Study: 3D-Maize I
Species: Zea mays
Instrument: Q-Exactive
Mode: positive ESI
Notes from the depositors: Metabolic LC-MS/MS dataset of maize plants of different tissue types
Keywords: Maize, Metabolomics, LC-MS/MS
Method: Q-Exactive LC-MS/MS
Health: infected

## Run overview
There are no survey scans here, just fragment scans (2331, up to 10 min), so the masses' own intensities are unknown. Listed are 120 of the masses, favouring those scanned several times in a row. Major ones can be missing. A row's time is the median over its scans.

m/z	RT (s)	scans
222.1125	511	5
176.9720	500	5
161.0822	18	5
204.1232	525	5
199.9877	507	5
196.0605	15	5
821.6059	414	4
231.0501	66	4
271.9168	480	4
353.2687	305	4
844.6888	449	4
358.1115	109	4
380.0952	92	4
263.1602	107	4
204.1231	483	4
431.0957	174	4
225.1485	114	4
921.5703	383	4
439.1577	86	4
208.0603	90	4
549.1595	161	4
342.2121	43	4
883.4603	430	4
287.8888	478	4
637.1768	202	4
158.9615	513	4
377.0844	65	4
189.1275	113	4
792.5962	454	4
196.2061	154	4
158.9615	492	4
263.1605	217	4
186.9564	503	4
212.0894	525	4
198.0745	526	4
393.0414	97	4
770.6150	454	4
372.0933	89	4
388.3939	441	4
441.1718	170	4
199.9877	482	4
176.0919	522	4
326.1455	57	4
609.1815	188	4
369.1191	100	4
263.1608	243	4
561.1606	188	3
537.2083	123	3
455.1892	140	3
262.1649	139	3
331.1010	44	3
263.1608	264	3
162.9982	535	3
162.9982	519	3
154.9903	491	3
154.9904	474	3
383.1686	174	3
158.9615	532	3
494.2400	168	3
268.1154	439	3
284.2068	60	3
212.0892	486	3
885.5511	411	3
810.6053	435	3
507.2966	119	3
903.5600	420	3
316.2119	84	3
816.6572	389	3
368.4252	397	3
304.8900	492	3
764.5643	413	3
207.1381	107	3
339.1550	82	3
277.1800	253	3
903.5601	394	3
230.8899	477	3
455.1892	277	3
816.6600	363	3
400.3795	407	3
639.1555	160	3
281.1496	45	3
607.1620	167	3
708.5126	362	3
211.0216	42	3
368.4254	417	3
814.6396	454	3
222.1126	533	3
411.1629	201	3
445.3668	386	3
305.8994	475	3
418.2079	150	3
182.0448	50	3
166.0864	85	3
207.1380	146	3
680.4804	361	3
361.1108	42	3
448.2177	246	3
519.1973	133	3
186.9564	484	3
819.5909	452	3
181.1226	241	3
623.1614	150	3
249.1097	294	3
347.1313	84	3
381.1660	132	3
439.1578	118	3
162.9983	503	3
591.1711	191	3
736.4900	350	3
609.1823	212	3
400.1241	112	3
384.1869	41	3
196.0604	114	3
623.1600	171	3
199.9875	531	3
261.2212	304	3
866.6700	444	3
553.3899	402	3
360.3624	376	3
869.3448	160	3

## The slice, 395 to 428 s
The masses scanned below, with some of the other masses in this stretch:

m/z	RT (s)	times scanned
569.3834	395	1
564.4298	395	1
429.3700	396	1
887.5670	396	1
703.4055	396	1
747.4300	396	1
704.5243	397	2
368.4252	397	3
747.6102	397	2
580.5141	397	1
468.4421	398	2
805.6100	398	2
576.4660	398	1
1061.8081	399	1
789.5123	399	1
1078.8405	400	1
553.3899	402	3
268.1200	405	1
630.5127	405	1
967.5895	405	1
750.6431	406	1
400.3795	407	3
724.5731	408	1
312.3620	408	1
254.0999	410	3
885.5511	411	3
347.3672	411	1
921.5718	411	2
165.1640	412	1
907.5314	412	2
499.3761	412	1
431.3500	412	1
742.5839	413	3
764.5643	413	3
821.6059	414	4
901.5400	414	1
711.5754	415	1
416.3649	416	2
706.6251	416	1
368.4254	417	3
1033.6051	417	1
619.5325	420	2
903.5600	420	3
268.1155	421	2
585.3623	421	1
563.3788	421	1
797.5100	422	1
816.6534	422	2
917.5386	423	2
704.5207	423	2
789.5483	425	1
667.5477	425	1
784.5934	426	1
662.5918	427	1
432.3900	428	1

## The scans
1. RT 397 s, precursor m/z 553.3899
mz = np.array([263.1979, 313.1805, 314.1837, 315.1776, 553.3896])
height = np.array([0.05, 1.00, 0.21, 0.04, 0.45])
C30H58NaO5S+; most likely C30H58O5S as [M+Na]+. No structure assigned.
Candidates for C30H58O5S [M+Na]+, with the chance of each:
  Didodecyl 3,3'-sulphinylbispropionate, CCCCCCCCCCCCOC(=O)CC[S+]([O-])CCC(=O)OCCCCCCCCCCCC: 0.37
  something else: 0.63
Peak assignments:
  m/z 553.3896 C30H58NaO5S+ (precursor)
  m/z 313.1805 C15H30NaO3S+
  m/z 263.1979 C15H28NaO2+

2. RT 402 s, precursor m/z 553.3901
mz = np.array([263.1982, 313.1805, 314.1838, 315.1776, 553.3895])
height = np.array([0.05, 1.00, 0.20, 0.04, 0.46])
C30H58NaO5S+; most likely C30H58O5S as [M+Na]+. No structure assigned.
Candidates for C30H58O5S [M+Na]+, with the chance of each:
  Didodecyl 3,3'-sulphinylbispropionate, CCCCCCCCCCCCOC(=O)CC[S+]([O-])CCC(=O)OCCCCCCCCCCCC: 0.37
  something else: 0.63
Peak assignments:
  m/z 553.3895 C30H58NaO5S+ (precursor)
  m/z 313.1805 C15H30NaO3S+
  m/z 263.1982 C15H28NaO2+

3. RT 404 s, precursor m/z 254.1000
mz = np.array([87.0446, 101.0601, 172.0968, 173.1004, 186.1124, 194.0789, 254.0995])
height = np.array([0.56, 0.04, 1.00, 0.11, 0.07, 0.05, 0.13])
Tentatively 2-[acetyl(2-acetyloxyethyl)amino]ethyl acetate, CC(=O)OCCN(CCOC(C)=O)C(C)=O (C10H17NO5, [M+Na]+).
Candidates for C10H17NO5 [M+Na]+, with the chance of each:
  2-[acetyl(2-acetyloxyethyl)amino]ethyl acetate, CC(=O)OCCN(CCOC(C)=O)C(C)=O: 0.65
  something else: 0.35
Peak assignments:
  m/z 254.0995 C10H17NNaO5+ (precursor)
  m/z 194.0789 C8H13NNaO3+ loss of C2H4O2
  m/z 186.1124 C9H16NO3+ loss of CHNaO2
  m/z 172.0968 C8H14NO3+ loss of C2H3NaO2
  m/z 101.0601 C5H9O2+
  m/z 87.0446 C4H7O2+

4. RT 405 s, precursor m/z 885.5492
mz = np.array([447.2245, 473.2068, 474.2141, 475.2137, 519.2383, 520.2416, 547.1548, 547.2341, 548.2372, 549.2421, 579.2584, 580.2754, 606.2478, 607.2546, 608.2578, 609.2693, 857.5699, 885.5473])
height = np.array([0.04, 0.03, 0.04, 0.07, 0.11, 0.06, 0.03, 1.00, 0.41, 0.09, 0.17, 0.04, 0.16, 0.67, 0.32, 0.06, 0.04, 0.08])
C55H73N4O6+; most likely C55H72N4O6 as [M+H]+. No structure assigned. Class: Tetrapyrroles and derivatives.
Peak assignments:
  m/z 885.5473 C55H73N4O6+ (precursor)
  m/z 609.2693 C35H37N4O6+
  m/z 607.2546 C35H35N4O6+
  m/z 606.2478 C35H34N4O6+•
  m/z 579.2584 C34H35N4O5+
  m/z 547.2341 C33H31N4O4+
  m/z 519.2383 C32H31N4O3+
  m/z 447.2245 C22H31N4O6+

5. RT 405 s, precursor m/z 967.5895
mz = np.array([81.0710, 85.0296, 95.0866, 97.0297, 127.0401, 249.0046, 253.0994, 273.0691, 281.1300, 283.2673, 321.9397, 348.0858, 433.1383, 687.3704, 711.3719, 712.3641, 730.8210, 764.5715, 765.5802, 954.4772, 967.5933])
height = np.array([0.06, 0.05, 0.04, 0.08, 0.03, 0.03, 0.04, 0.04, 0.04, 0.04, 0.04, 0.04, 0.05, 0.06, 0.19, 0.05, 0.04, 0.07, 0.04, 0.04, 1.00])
Small ions: 127.0401 C6H7O3+, 95.0866 C7H11+.

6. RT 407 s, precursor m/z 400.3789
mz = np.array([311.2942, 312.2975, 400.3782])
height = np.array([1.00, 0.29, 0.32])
[M]+ of C24H50NO3; a weak lead is 2-hydroxyethyl-dimethyl-(2-octadecanoyloxyethyl)azanium, CCCCCCCCCCCCCCCCCC(=O)OCC[N+](C)(C)CCO or something close to it.
Peak assignments:
  m/z 400.3782 C24H50NO3+ (precursor)
  m/z 311.2942 C20H39O2+ loss of C4H11NO

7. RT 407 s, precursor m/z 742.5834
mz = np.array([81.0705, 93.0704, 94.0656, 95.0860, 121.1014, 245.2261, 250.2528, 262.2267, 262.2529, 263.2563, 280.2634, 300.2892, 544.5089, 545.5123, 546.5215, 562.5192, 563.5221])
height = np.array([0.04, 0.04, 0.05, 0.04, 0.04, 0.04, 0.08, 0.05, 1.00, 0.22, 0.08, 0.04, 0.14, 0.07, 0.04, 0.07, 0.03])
Lipid HexCer 36:2;O3 (C42H79NO9, [M+H]+); chains and positions are not fixed.
Peak assignments:
  m/z 562.5192 C36H68NO3+
  m/z 544.5089 C36H66NO2+
  m/z 280.2634 C18H34NO+
  m/z 262.2529 C18H32N+
  m/z 250.2528 C17H32N+
  m/z 245.2261 C18H29+
  m/z 121.1014 C9H13+
  m/z 95.0860 C7H11+
  m/z 94.0656 C6H8N+

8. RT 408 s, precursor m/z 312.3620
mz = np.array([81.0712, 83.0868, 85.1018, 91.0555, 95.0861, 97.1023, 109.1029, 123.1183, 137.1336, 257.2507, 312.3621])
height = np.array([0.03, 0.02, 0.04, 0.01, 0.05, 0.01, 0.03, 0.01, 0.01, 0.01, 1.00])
Small ions: 97.1023 C7H13+, 95.0861 C7H11+, 85.1018 C6H13+.

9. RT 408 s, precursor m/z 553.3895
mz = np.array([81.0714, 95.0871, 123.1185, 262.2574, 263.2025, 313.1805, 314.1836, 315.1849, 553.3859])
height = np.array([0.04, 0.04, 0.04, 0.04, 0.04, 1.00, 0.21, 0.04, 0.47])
Best ion formula, uncertain: C30H58NaO5S+.
Candidates for C30H58O5S [M+Na]+, with the chance of each:
  Didodecyl 3,3'-sulphinylbispropionate, CCCCCCCCCCCCOC(=O)CC[S+]([O-])CCC(=O)OCCCCCCCCCCCC: 0.37
  something else: 0.63
Peak assignments:
  m/z 553.3859 C30H58NaO5S+ (precursor)
  m/z 313.1805 C15H30NaO3S+

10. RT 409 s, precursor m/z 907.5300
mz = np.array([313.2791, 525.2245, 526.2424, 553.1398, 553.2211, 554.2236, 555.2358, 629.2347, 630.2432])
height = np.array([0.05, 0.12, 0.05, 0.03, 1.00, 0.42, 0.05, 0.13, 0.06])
Comes out with scan 4, and the two masses fit one molecule, C55H72N4O6, as [M+H]+ there and [M+Na]+ here. So this ion is probably C55H72N4NaO6+.
Candidates for C55H72N4O6 [M+Na]+, with the chance of each:
  Pheophytin-b, C=Cc1c(C)c2cc3nc(c4c5[nH]c(cc6nc(cc1[nH]2)C(C=O)=C6CC)c(C)c5C(=O)C4C(=O)OC)C(CCC(=O)OCC=C(C)CCCC(C)CCCC(C)CCCC(C)C)C3C: 0.13
  something else: 0.87
Peak assignments:
  m/z 555.2358 C33H32N4NaO3+
  m/z 553.2211 C33H30N4NaO3+

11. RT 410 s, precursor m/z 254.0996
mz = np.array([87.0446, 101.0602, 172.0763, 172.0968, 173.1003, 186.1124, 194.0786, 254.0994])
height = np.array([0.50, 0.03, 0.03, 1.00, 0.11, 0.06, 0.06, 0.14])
Tentatively 2-[acetyl(2-acetyloxyethyl)amino]ethyl acetate, CC(=O)OCCN(CCOC(C)=O)C(C)=O (C10H17NO5, [M+Na]+). Class: Carboxylic acids and derivatives.
Candidates for C10H17NO5 [M+Na]+, with the chance of each:
  2-[acetyl(2-acetyloxyethyl)amino]ethyl acetate, CC(=O)OCCN(CCOC(C)=O)C(C)=O: 0.65
  something else: 0.35
Peak assignments:
  m/z 254.0994 C10H17NNaO5+ (precursor)
  m/z 194.0786 C8H13NNaO3+ loss of C2H4O2
  m/z 186.1124 C9H16NO3+ loss of CHNaO2
  m/z 172.0968 C8H14NO3+ loss of C2H3NaO2
  m/z 87.0446 C4H7O2+

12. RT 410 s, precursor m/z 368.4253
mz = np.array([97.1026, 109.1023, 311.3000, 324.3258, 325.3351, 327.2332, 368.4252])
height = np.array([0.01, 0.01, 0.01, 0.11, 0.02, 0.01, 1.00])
Best ion formula, uncertain: C25H54N+. A better scan would help confirm this.

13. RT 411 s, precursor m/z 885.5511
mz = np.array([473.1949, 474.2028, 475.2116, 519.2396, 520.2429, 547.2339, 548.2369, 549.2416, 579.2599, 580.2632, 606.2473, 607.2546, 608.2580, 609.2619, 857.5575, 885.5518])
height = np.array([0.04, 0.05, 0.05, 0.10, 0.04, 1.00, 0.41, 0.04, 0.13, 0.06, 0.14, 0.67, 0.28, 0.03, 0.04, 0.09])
C55H73N4O6+; most likely C55H72N4O6 as [M+H]+. No structure assigned.
Peak assignments:
  m/z 885.5518 C55H73N4O6+ (precursor)
  m/z 607.2546 C35H35N4O6+
  m/z 606.2473 C35H34N4O6+•
  m/z 579.2599 C34H35N4O5+
  m/z 547.2339 C33H31N4O4+
  m/z 519.2396 C32H31N4O3+
  m/z 474.2028 C27H28N3O5+

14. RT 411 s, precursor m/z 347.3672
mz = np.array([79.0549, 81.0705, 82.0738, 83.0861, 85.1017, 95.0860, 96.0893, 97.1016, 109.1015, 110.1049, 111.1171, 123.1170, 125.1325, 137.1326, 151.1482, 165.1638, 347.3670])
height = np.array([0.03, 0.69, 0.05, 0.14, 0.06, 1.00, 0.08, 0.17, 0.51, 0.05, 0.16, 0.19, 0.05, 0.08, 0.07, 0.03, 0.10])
Best ion formula, uncertain: C25H47+.
Peak assignments:
  m/z 347.3670 C25H47+ (precursor)
  m/z 151.1482 C11H19+
  m/z 137.1326 C10H17+
  m/z 125.1325 C9H17+
  m/z 123.1170 C9H15+
  m/z 111.1171 C8H15+
  m/z 109.1015 C8H13+
  m/z 97.1016 C7H13+
  m/z 95.0860 C7H11+
  m/z 85.1017 C6H13+
  m/z 83.0861 C6H11+
  m/z 81.0705 C6H9+

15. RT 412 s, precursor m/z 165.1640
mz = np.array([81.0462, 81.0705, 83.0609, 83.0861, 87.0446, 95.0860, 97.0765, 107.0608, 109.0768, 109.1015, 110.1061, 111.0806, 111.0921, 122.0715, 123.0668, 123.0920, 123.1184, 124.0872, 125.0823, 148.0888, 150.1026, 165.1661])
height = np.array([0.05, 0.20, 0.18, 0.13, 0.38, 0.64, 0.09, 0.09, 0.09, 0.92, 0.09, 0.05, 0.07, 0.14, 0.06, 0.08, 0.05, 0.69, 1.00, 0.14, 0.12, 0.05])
The ion is C12H21+. Much of the strong signal is not assigned to this ion.

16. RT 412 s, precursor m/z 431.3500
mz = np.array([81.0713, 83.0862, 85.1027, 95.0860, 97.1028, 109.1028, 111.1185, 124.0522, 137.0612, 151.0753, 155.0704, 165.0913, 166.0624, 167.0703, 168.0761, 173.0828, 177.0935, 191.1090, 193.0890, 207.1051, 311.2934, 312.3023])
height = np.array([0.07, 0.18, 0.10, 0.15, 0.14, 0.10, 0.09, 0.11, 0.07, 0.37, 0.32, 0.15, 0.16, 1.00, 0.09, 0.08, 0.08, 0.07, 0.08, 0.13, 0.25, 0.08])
Best ion formula, uncertain: C28H47O3+. A better scan would help confirm this.
Peak assignments:
  m/z 311.2934 C20H39O2+
  m/z 167.0703 C9H11O3+
  m/z 166.0624 C9H10O3+•
  m/z 165.0913 C10H13O2+
  m/z 155.0704 C8H11O3+
  m/z 151.0753 C9H11O2+
  m/z 124.0522 C7H8O2+•
  m/z 95.0860 C7H11+
  m/z 83.0862 C6H11+

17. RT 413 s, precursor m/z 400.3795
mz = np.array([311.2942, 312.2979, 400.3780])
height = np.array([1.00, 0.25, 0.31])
Tentative formulas, best first: C24H50NO3+, score 0.67. Top candidate: [M+H]+ of C24H49NO3.

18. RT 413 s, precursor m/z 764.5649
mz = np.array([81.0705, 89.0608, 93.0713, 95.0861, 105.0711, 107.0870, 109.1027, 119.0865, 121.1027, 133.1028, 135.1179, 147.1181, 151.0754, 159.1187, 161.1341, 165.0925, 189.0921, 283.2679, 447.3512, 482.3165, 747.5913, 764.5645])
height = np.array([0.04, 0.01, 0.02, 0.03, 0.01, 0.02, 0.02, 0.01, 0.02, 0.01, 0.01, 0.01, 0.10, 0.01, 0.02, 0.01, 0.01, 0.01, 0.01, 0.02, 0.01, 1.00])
Appears at about the same time as scan 7, and together they fit one molecule, C42H79NO9, as [M+H]+ there and [M+Na]+ here. Likely the lipid HexCer 36:2;O3 (C42H79NO9, [M+Na]+). This ion alone may not settle the call.
Peak assignments:
  m/z 764.5645 C42H79NNaO9+ (precursor)
  m/z 189.0921 C12H13O2+
  m/z 151.0754 C9H11O2+
  m/z 147.1181 C11H15+
  m/z 135.1179 C10H15+
  m/z 119.0865 C9H11+
  m/z 105.0711 C8H9+
  m/z 95.0861 C7H11+
  m/z 81.0705 C6H9+

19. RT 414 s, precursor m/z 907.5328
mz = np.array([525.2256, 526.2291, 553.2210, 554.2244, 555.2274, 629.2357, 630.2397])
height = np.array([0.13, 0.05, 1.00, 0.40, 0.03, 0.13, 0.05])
Elutes with scan 4, and the two masses fit one molecule, C55H72N4O6, as [M+H]+ there and [M+Na]+ here. The ion is then C55H72N4NaO6+.
Candidates for C55H72N4O6 [M+Na]+, with the chance of each:
  Pheophytin-b, C=Cc1c(C)c2cc3nc(c4c5[nH]c(cc6nc(cc1[nH]2)C(C=O)=C6CC)c(C)c5C(=O)C4C(=O)OC)C(CCC(=O)OCC=C(C)CCCC(C)CCCC(C)CCCC(C)C)C3C: 0.13
  something else: 0.87
Peak assignments:
  m/z 629.2357 C35H34N4NaO6+
  m/z 553.2210 C33H30N4NaO3+

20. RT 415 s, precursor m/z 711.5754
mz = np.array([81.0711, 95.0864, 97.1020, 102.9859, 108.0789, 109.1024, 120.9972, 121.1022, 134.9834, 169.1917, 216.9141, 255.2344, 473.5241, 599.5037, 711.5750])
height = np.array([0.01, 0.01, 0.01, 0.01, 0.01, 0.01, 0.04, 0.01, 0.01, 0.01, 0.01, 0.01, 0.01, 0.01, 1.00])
Small ions: 121.1022 C9H13+, 97.1020 C7H13+, 95.0864 C7H11+.

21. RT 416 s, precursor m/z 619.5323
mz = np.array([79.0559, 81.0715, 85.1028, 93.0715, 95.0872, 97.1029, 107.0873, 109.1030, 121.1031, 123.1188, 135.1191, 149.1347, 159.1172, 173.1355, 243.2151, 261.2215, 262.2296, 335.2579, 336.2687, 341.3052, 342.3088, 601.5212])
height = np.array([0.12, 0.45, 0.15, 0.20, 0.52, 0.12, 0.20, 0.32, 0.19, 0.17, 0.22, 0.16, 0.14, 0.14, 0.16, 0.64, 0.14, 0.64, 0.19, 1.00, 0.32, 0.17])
Best ion formula, uncertain: C39H71O5+. A better scan would help confirm this. Much of the strong signal is not assigned to this ion.

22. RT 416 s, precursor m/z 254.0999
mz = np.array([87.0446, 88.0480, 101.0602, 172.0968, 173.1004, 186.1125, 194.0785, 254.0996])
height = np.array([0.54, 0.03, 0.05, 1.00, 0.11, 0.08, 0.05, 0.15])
Tentatively 2-[acetyl(2-acetyloxyethyl)amino]ethyl acetate, CC(=O)OCCN(CCOC(C)=O)C(C)=O (C10H17NO5, [M+Na]+). Class: Carboxylic acids and derivatives.
Candidates for C10H17NO5 [M+Na]+, with the chance of each:
  2-[acetyl(2-acetyloxyethyl)amino]ethyl acetate, CC(=O)OCCN(CCOC(C)=O)C(C)=O: 0.65
  something else: 0.35
Peak assignments:
  m/z 254.0996 C10H17NNaO5+ (precursor)
  m/z 194.0785 C8H13NNaO3+ loss of C2H4O2
  m/z 186.1125 C9H16NO3+ loss of CHNaO2
  m/z 172.0968 C8H14NO3+ loss of C2H3NaO2
  m/z 101.0602 C5H9O2+
  m/z 87.0446 C4H7O2+

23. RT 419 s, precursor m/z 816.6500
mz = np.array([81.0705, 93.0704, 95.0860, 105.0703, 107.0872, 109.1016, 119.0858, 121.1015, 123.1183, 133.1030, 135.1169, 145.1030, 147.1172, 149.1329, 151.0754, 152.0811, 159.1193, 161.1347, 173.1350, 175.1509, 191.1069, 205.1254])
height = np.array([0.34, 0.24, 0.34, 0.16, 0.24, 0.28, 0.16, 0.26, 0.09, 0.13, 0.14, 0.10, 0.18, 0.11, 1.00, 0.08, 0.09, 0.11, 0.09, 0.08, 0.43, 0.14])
Small ions: 149.1329 C11H17+, 147.1172 C11H15+, 135.1169 C10H15+, 121.1015 C9H13+, 119.0858 C9H11+, 109.1016 C8H13+, 105.0703 C8H9+, 95.0860 C7H11+, 93.0704 C7H9+, 81.0705 C6H9+.

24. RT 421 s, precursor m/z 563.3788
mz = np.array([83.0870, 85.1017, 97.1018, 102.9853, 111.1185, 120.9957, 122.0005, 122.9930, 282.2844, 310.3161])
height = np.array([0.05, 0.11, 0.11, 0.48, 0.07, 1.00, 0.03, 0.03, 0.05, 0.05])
Small ions: 97.1018 C7H13+, 85.1017 C6H13+.

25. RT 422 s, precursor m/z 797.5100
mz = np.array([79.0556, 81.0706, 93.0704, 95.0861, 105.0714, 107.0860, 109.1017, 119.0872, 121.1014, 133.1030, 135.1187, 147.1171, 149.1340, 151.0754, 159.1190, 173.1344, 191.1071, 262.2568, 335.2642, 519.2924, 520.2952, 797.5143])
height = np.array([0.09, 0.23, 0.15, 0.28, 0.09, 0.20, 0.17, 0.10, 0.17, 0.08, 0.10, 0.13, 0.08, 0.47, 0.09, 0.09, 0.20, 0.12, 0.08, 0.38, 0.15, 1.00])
Small ions: 147.1171 C11H15+, 121.1014 C9H13+, 109.1017 C8H13+, 107.0860 C8H11+, 95.0861 C7H11+, 93.0704 C7H9+, 81.0706 C6H9+.

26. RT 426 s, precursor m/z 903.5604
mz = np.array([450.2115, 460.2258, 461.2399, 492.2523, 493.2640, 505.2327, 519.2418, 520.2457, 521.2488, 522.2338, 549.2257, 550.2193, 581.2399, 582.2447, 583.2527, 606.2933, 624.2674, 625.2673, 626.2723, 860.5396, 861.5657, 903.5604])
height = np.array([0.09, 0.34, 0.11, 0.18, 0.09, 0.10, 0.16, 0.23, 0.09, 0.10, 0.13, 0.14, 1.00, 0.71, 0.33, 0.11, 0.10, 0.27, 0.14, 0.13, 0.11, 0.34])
C55H75N4O7+; most likely C55H74N4O7 as [M+H]+. No structure assigned. A better scan would help confirm this.
Candidates for C55H74N4O7 [M+H]+, with the chance of each:
  C=Cc1c(C)c2cc3nc(c4c5nc(cc6[nH]c(cc1[nH]2)c(C)c6CC)C(C)=C5C(=O)OC4(O)C(=O)OC)C(CCC(=O)OCC=C(C)CCCC(C)CCCC(C)CCCC(C)C)C3C: 0.15
  C=Cc1c(C)c2cc3nc(c4c5nc(cc6[nH]c(cc1[nH]2)c(C)c6CC)C(C)=C5C1(O)OOC41C(=O)OC)C(CCC(=O)OCC=C(C)CCCC(C)CCCC(C)CCCC(C)C)C3C: 0.03
  something else: 0.82
Peak assignments:
  m/z 903.5604 C55H75N4O7+ (precursor)
  m/z 861.5657 C54H75N3O6+•
  m/z 860.5396 C54H72N2O7+•
  m/z 626.2723 C35H38N4O7+•
  m/z 625.2673 C35H37N4O7+
  m/z 581.2399 C33H33N4O6+
  m/z 550.2193 C32H30N4O5+•
  m/z 549.2257 C35H33O6+
  m/z 520.2457 C29H34N3O6+
  m/z 505.2327 C29H33N2O6+
  m/z 493.2640 C36H33N2+
  m/z 461.2399 C23H33N4O6+

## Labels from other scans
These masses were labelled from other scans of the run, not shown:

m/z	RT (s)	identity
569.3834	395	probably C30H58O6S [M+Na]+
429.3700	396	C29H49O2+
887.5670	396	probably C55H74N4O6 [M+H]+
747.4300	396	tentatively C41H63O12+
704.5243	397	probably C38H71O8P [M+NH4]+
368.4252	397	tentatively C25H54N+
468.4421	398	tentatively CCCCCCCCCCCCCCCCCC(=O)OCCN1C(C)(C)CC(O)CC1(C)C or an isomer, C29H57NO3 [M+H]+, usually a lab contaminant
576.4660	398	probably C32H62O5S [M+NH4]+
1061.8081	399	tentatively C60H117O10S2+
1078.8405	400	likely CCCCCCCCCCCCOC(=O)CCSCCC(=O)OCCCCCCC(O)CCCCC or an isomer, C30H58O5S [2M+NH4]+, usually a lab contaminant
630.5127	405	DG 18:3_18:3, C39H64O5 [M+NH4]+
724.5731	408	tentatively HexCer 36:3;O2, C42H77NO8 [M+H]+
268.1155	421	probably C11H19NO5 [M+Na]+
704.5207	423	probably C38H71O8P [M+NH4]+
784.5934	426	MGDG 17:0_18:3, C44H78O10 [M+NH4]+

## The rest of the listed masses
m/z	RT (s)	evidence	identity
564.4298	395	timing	probably [M+NH4]+ of the molecule that gives 569.3834 (C30H58O6S)
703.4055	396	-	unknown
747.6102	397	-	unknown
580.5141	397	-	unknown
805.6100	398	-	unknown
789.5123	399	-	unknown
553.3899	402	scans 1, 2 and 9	probably C30H58O5S [M+Na]+
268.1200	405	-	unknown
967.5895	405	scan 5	unknown
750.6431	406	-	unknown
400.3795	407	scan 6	tentatively 2-hydroxyethyl-dimethyl-(2-octadecanoyloxyethyl)azanium or an isomer, C24H50NO3 [M]+, usually a lab contaminant
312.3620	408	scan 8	unknown
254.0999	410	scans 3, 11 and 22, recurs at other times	tentatively 2-[acetyl(2-acetyloxyethyl)amino]ethyl acetate, C10H17NO5 [M+Na]+, usually a lab contaminant (perhaps background, or a peak's tail)
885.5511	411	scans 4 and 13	probably C55H72N4O6 [M+H]+
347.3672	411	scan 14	tentatively C25H47+
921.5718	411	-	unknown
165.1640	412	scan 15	probably C12H21+ (the spectrum may be mixed)
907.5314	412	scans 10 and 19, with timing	probably [M+Na]+ of the molecule that gives 885.5511 (C55H72N4O6)
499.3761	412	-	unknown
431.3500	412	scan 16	tentatively C28H47O3+
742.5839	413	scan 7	HexCer 36:2;O3, C42H79NO9 [M+H]+
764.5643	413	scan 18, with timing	probably [M+Na]+ of the molecule that gives 742.5839 (HexCer 36:2;O3)
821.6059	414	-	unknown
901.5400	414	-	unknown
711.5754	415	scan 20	unknown
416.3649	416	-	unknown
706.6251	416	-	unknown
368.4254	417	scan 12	tentatively C25H54N+
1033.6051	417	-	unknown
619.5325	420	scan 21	tentatively C39H71O5+ (the spectrum may be mixed)
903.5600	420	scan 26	probably C55H74N4O7 [M+H]+
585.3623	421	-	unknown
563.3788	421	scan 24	unknown
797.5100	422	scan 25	unknown
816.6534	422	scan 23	unknown
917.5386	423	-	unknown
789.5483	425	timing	probably [M+Na]+ of the molecule that gives 784.5934 (MGDG 17:0_18:3)
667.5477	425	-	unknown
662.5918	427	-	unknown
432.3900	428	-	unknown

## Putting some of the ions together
- At 395 s, 2 masses probably come from one molecule, C30H58O6S: 569.3834 [M+Na]+ and 564.4298 [M+NH4]+.
- At 411 s, 2 masses probably come from one molecule, C55H72N4O6: 885.5511 [M+H]+ and 907.5314 [M+Na]+.
- At 413 s, 2 masses probably come from one molecule, HexCer 36:2;O3 (C42H79NO9): 742.5839 [M+H]+ and 764.5643 [M+Na]+.
- At 426 s, 2 masses probably come from one molecule, MGDG 17:0_18:3 (C44H78O10): 784.5934 [M+NH4]+ and 789.5483 [M+Na]+.